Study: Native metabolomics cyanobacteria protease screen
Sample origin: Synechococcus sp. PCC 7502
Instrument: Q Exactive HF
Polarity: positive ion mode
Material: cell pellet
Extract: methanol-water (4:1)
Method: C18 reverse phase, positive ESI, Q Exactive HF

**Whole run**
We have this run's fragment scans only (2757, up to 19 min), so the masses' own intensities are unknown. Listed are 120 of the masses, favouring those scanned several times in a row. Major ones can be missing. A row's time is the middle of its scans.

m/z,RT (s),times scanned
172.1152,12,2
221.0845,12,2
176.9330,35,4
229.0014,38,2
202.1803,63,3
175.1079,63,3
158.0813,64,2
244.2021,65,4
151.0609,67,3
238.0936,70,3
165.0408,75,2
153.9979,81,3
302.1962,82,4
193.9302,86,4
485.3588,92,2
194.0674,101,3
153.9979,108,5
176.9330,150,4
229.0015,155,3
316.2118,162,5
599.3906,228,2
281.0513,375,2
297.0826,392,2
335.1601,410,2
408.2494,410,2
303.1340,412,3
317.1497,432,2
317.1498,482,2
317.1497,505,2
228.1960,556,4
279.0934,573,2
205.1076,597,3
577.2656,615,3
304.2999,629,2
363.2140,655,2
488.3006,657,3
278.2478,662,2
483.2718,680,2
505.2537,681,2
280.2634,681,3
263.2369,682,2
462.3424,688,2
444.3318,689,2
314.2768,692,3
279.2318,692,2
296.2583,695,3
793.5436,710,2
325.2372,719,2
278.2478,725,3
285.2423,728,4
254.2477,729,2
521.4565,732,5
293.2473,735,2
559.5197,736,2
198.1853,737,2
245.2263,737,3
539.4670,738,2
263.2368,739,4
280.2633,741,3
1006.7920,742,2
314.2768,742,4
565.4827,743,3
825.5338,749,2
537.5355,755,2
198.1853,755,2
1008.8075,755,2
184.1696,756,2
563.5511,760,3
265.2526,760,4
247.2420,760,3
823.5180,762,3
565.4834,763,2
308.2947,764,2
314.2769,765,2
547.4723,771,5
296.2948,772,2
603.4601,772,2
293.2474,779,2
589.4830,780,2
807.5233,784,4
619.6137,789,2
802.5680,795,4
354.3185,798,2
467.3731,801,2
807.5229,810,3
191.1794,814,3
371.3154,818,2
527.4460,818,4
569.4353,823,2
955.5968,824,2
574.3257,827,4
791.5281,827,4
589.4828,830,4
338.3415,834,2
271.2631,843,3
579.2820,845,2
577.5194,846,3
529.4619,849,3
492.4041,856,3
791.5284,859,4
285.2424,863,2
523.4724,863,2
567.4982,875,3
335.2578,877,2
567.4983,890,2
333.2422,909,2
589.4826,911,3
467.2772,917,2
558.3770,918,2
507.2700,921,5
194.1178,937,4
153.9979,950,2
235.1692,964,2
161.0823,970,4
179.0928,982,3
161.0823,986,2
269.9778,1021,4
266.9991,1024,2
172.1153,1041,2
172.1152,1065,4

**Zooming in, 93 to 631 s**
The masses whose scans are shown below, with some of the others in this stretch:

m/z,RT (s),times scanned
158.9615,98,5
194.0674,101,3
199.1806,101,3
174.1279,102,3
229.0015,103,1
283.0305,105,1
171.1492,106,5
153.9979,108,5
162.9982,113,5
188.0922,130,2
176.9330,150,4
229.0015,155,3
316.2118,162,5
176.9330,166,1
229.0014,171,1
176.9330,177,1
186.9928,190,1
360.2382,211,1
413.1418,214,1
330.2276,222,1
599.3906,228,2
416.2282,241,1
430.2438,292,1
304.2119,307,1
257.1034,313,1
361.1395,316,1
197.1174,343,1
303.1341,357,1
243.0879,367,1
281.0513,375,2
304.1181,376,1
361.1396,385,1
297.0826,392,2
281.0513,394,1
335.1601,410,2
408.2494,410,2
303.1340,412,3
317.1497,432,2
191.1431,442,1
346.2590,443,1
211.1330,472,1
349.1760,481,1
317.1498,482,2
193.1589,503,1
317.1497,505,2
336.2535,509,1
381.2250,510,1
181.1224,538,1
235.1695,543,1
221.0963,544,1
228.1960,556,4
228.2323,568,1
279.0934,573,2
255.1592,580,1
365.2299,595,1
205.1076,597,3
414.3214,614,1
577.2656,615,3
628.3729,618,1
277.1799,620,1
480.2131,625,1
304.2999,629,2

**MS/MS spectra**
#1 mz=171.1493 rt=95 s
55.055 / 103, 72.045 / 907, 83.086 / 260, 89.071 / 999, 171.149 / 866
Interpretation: Ion C9H19N2O+, likely [M+H]+ of C9H18N2O; structure open.
Annotated peaks:
  171.149 C9H19N2O+ (precursor)
  89.071 C3H9N2O+
  83.086 C6H11+
  72.045 C3H6NO+
  55.055 C4H7+
Candidates for C9H18N2O [M+H]+, with the chance of each:
  3-Cyclohexyl-1,1-dimethylurea, CN(C)C(=O)NC1CCCCC1 (0.28)
  other (0.72)

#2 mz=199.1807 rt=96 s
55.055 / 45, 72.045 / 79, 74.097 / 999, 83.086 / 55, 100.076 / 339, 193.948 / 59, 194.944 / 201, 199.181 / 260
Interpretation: Ion C11H23N2O+, likely [M+H]+ of C11H22N2O; structure open. Likely class: Organic carbonic acids and derivatives.
Annotated peaks:
  199.181 C11H23N2O+ (precursor)
  100.076 C5H10NO+
  83.086 C6H11+
  74.097 C4H12N+
  72.045 C3H6NO+
  55.055 C4H7+
Candidates for C11H22N2O [M+H]+, with the chance of each:
  3-cyclohexyl-1,1-diethylurea, CCN(CC)C(=O)NC1CCCCC1 (0.20)
  other (0.80)

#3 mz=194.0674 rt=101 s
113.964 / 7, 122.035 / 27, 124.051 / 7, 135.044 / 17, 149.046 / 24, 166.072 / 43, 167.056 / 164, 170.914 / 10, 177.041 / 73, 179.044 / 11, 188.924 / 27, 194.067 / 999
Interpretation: Ion C7H8N5O2+, likely [M+H]+ of C7H7N5O2; structure open. Likely class: Pteridines and derivatives.
Annotated peaks:
  194.067 C7H8N5O2+ (precursor)
  177.041 C7H5N4O2+
  167.056 C6H7N4O2+
  166.072 C6H8N5O+
  149.046 C6H5N4O+
  135.044 C6H5N3O+•
  124.051 C5H6N3O+
  122.035 C5H4N3O+
Candidates for C7H7N5O2 [M+H]+, with the chance of each:
  6-(hydroxymethyl)-2-imino-1H-pteridin-4-ol, N=c1nc(O)c2nc(CO)cnc2[nH]1 (0.43)
  2-amino-3-methyl-5H-pteridine-4,6-dione, Cn1c(N)nc2ncc(=O)[nH]c2c1=O (0.08)
  2-amino-7-methyl-3,5-dihydropteridine-4,6-dione, Cc1nc2[nH]c(=N)nc(O)c2[nH]c1=O (0.05)
  2-amino-3-methyl-8H-pteridine-4,7-dione, Cn1c(N)nc2[nH]c(=O)cnc2c1=O (0.03)
  other (0.41)

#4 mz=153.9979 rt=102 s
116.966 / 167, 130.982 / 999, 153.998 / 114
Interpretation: Likely inorganic or metal-containing ion.

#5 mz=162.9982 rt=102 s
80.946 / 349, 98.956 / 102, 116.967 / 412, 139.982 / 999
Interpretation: Likely inorganic or metal-containing ion.

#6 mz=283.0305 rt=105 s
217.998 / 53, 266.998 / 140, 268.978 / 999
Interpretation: Likely inorganic or metal-containing ion.

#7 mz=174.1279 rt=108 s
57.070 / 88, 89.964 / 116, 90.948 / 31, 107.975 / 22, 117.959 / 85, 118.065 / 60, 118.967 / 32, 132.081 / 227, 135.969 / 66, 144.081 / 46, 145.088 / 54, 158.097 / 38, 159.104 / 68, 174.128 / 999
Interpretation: Tentatively 2,2,4-Trimethyl-1,2-dihydroquinoline, CC1=CC(C)(C)Nc2ccccc21 (C12H15N, [M+H]+).
Annotated peaks:
  174.128 C12H16N+ (precursor)
  159.104 C11H13N+•
  158.097 C11H12N+
  145.088 C10H11N+•
  144.081 C10H10N+
  132.081 C9H10N+
  118.065 C8H8N+
  57.070 C4H9+
Candidates for C12H15N [M+H]+, with the chance of each:
  2,2,4-Trimethyl-1,2-dihydroquinoline, CC1=CC(C)(C)Nc2ccccc21 (0.65)
  3-tert-butyl-1H-indole, CC(C)(C)c1c[nH]c2ccccc12 (0.06)
  2-tert-butyl-3H-indole, CC(C)(C)C1=Nc2ccccc2C1 (0.04)
  other (0.25)

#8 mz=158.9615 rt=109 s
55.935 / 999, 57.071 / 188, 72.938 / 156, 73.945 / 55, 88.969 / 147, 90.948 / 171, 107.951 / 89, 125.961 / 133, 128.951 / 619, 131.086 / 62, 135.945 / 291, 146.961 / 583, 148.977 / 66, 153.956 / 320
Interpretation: Likely salt cluster ion.

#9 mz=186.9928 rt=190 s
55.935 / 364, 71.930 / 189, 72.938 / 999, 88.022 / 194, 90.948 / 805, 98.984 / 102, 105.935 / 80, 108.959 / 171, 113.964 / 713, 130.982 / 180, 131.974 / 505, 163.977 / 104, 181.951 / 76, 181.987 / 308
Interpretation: Likely inorganic or metal-containing ion.

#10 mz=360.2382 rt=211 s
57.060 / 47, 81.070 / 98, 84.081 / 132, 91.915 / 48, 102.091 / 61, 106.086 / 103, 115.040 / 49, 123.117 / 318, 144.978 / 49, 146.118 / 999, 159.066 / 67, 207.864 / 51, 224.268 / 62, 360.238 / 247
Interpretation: Ion C18H34NO6+, likely [M+H]+ of C18H33NO6; structure open.
Annotated peaks:
  360.238 C18H34NO6+ (precursor)
  159.066 C7H11O4+
  146.118 C7H16NO2+
  144.978 C4HO6+
  123.117 C9H15+
  115.040 C5H7O3+
  106.086 C4H12NO2+
  102.091 C5H12NO+
  84.081 C5H10N+
  81.070 C6H9+
Candidates for C18H33NO6 [M+H]+, with the chance of each:
  COC(=O)CCC(=O)OC1CC(C)(C)N(OCC(C)(C)O)C(C)(C)C1 (0.04)
  CC(C)(O)CON1C(C)(C)CC(OC(=O)CCCC(=O)O)CC1(C)C (0.03)
  CC1(C)CC(O)CC(C)(C)N1CCOCCOC(=O)CCCC(=O)O (in silico) (0.03)
  other (0.90)

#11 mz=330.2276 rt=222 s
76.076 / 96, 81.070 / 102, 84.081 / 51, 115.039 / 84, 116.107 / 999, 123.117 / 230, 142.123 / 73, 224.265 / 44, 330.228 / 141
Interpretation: Ion C17H32NO5+, likely [M+H]+ of C17H31NO5; structure open. Likely class: Fatty Acyls.
Annotated peaks:
  330.228 C17H32NO5+ (precursor)
  142.123 C8H16NO+
  123.117 C9H15+
  116.107 C6H14NO+
  115.039 C5H7O3+
  84.081 C5H10N+
  81.070 C6H9+
  76.076 C3H10NO+
Candidates for C17H31NO5 [M+H]+, with the chance of each:
  COCCN1C(C)(C)CC(OC(=O)CCCC(=O)O)CC1(C)C (in silico) (0.09)
  COCCN1C(C)(C)CC(OC(=O)CCC(=O)OC)CC1(C)C (in silico) (0.06)
  other (0.85)

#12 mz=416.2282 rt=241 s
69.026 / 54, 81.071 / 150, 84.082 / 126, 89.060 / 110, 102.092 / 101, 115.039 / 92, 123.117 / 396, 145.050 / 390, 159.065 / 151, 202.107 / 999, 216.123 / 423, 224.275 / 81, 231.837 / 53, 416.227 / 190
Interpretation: Ion C20H34NO8+, likely [M+H]+ of C20H33NO8; structure open.
Annotated peaks:
  416.227 C20H34NO8+ (precursor)
  216.123 C10H18NO4+
  202.107 C9H16NO4+
  159.065 C7H11O4+
  145.050 C6H9O4+
  123.117 C9H15+
  115.039 C5H7O3+
  102.092 C5H12NO+
  89.060 C4H9O2+
  84.082 C5H10N+
  81.071 C6H9+

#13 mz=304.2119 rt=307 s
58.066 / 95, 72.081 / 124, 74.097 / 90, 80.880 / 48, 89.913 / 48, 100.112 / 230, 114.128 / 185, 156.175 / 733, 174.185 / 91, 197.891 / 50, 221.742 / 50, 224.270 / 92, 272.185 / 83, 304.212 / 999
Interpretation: Tentative composition C15H30NO5+.
Annotated peaks:
  304.212 C15H30NO5+ (precursor)
  174.185 C10H24NO+
  156.175 C10H22N+
  114.128 C7H16N+
  100.112 C6H14N+
  74.097 C4H12N+
  72.081 C4H10N+
  58.066 C3H8N+

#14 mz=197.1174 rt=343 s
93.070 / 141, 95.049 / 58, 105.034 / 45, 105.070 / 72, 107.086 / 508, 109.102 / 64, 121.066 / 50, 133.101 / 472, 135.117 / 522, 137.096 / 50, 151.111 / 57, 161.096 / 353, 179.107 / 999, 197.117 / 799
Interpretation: [M+H]+ of C11H16O3, probably Loliolide, CC1(C)CC(O)CC2(C)OC(=O)C=C12. Likely class: Benzofurans.
Annotated peaks:
  197.117 C11H17O3+ (precursor)
  179.107 C11H15O2+
  161.096 C11H13O+
  137.096 C9H13O+
  135.117 C10H15+
  133.101 C10H13+
  121.066 C8H9O+
  109.102 C8H13+
  107.086 C8H11+
  105.070 C8H9+
  105.034 C7H5O+
  95.049 C6H7O+
  93.070 C7H9+
Candidates for C11H16O3 [M+H]+, with the chance of each:
  Loliolide, CC1(C)CC(O)CC2(C)OC(=O)C=C12 (0.85)
  other (0.15)

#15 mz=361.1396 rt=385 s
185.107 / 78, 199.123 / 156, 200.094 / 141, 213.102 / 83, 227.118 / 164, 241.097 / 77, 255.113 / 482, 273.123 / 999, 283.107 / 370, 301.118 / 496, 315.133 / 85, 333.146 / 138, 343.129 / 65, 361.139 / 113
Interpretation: Ion C18H21N2O6+, likely [M+H]+ of C18H20N2O6; structure open.

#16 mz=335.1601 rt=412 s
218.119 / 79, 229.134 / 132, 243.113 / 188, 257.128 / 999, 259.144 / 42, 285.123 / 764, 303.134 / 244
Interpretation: Ion C17H23N2O5+, likely [M+H]+ of C17H22N2O5; structure open.
Annotated peaks:
  285.123 C16H17N2O3+
  259.144 C15H19N2O2+
  257.128 C15H17N2O2+
  243.113 C14H15N2O2+
  229.134 C14H17N2O+

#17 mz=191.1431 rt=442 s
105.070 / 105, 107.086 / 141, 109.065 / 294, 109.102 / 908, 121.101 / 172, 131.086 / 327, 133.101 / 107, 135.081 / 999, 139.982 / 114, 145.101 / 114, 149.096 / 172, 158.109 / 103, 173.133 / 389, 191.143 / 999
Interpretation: Composition C13H19O+; not identified further.
Annotated peaks:
  191.143 C13H19O+ (precursor)
  173.133 C13H17+
  158.109 C12H14+•
  149.096 C10H13O+
  145.101 C11H13+
  135.081 C9H11O+
  133.101 C10H13+
  131.086 C10H11+
  121.101 C9H13+
  109.102 C8H13+
  109.065 C7H9O+
  107.086 C8H11+
  105.070 C8H9+

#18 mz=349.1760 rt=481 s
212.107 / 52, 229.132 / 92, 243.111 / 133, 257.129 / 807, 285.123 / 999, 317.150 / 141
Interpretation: Ion C18H25N2O5+, likely [M+H]+ of C18H24N2O5; structure open.
Annotated peaks:
  317.150 C17H21N2O4+
  285.123 C16H17N2O3+
  257.129 C15H17N2O2+
  243.111 C11H17NO5+•

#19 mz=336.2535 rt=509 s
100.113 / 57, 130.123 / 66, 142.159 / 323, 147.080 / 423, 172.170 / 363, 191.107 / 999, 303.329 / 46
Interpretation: Composition C20H34NO3+; not identified further.
Annotated peaks:
  191.107 C12H15O2+
  172.170 C10H22NO+
  147.080 C10H11O+
  142.159 C9H20N+
  130.123 C7H16NO+
  100.113 C6H14N+

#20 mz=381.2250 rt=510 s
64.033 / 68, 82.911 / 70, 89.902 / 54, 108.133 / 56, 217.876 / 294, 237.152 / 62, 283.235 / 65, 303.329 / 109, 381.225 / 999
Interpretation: Tentative composition C19H34NaO6+. Another ion of the same compound would help confirm this.

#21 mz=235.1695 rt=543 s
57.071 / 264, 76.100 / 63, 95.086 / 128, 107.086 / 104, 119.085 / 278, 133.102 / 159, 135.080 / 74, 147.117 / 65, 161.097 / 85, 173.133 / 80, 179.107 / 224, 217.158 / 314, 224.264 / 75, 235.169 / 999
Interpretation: Ion C15H23O2+, likely [M+H]+ of C15H22O2; structure open.
Annotated peaks:
  235.169 C15H23O2+ (precursor)
  179.107 C11H15O2+
  173.133 C13H17+
  161.097 C11H13O+
  147.117 C11H15+
  133.102 C10H13+
  119.085 C9H11+
  107.086 C8H11+
  95.086 C7H11+
  57.071 C4H9+

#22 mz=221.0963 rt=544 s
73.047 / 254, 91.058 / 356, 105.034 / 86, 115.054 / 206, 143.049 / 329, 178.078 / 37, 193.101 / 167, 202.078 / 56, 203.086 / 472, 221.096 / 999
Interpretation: Ion C16H13O+, likely [M+H]+ of C16H12O; structure open.
Annotated peaks:
  221.096 C16H13O+ (precursor)
  203.086 C16H11+
  202.078 C16H10+•
  193.101 C15H13+
  143.049 C10H7O+
  115.054 C9H7+
  105.034 C7H5O+
Candidates for C16H12O [M+H]+, with the chance of each:
  2,5-diphenylfuran, c1ccc(-c2ccc(-c3ccccc3)o2)cc1 (0.46)
  other (0.54)

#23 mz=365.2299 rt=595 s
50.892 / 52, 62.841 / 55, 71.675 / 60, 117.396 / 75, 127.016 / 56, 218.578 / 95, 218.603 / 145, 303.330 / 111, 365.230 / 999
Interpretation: Tentative composition C19H34NaO5+. Another ion of the same compound would help confirm this.

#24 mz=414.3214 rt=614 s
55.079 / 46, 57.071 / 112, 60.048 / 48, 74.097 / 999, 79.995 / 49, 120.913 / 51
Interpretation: Tentative composition C23H44NO5+.
Annotated peaks:
  74.097 C4H12N+
  57.071 C4H9+

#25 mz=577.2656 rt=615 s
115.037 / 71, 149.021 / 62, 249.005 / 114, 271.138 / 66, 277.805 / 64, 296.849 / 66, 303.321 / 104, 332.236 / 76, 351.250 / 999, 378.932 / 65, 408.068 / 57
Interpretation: Tentative composition C25H46NaO11S+.

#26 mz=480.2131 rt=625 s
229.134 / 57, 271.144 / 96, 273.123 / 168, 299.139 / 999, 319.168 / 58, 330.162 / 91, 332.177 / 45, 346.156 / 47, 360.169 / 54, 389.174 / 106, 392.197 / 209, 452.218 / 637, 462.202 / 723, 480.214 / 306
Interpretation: Ion C26H30N3O6+, likely [M+H]+ of C26H29N3O6; structure open.

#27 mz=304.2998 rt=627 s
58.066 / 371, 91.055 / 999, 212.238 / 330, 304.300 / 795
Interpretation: Composition C21H38N+; not identified further. Likely class: Benzene and substituted derivatives.
Annotated peaks:
  304.300 C21H38N+ (precursor)
  212.238 C14H30N+
  91.055 C7H7+
  58.066 C3H8N+

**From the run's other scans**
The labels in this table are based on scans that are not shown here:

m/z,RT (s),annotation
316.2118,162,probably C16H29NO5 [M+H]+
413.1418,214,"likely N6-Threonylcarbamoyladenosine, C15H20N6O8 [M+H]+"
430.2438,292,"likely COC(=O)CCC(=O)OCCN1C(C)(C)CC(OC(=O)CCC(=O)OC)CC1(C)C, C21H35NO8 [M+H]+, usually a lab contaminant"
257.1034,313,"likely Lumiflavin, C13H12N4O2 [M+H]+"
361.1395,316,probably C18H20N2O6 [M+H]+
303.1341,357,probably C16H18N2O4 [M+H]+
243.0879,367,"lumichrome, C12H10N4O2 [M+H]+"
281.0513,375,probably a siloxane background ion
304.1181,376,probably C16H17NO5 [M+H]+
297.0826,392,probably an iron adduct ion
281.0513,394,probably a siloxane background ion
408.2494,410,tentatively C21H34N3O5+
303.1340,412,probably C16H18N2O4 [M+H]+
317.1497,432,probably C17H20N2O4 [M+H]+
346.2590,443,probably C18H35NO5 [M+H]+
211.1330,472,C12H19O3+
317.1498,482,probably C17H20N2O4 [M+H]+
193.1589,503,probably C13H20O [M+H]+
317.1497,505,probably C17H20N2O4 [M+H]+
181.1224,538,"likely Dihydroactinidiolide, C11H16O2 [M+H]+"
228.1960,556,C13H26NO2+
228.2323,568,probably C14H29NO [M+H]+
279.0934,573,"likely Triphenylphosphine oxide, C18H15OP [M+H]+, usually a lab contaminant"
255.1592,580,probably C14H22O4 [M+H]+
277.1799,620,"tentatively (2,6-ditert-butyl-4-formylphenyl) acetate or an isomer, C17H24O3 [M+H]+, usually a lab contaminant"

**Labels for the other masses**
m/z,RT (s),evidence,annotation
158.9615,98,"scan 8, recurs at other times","probably a salt cluster ion (perhaps background, or a peak's tail)"
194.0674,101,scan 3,probably C7H7N5O2 [M+H]+
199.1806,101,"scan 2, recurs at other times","probably C11H22N2O [M+H]+ (perhaps background, or a peak's tail)"
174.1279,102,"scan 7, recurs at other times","tentatively 2,2,4-Trimethyl-1,2-dihydroquinoline, C12H15N [M+H]+, usually a lab contaminant (perhaps background, or a peak's tail)"
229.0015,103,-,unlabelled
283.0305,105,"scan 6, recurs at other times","probably an inorganic or metal-containing ion (perhaps background, or a peak's tail)"
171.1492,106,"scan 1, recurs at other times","probably C9H18N2O [M+H]+ (perhaps background, or a peak's tail)"
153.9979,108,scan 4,probably an inorganic or metal-containing ion
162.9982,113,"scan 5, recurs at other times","probably an inorganic or metal-containing ion (perhaps background, or a peak's tail)"
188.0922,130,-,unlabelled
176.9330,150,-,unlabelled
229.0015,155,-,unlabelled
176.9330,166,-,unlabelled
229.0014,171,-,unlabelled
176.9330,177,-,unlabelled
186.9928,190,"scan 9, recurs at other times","probably an inorganic or metal-containing ion (perhaps background, or a peak's tail)"
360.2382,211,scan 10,probably C18H33NO6 [M+H]+
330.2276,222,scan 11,probably C17H31NO5 [M+H]+
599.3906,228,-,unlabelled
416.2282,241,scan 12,probably C20H33NO8 [M+H]+
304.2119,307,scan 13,tentatively C15H30NO5+
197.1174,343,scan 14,"likely Loliolide, C11H16O3 [M+H]+"
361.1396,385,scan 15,probably C18H20N2O6 [M+H]+
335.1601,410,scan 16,probably C17H22N2O5 [M+H]+
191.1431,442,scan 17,C13H19O+
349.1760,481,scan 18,probably C18H24N2O5 [M+H]+
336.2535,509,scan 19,C20H34NO3+
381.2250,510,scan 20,tentatively C19H34NaO6+
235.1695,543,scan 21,probably C15H22O2 [M+H]+
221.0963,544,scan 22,probably C16H12O [M+H]+
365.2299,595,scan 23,tentatively C19H34NaO5+
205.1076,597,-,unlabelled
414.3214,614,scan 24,tentatively C23H44NO5+
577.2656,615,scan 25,tentatively C25H46NaO11S+
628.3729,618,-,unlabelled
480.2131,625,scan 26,probably C26H29N3O6 [M+H]+
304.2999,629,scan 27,C21H38N+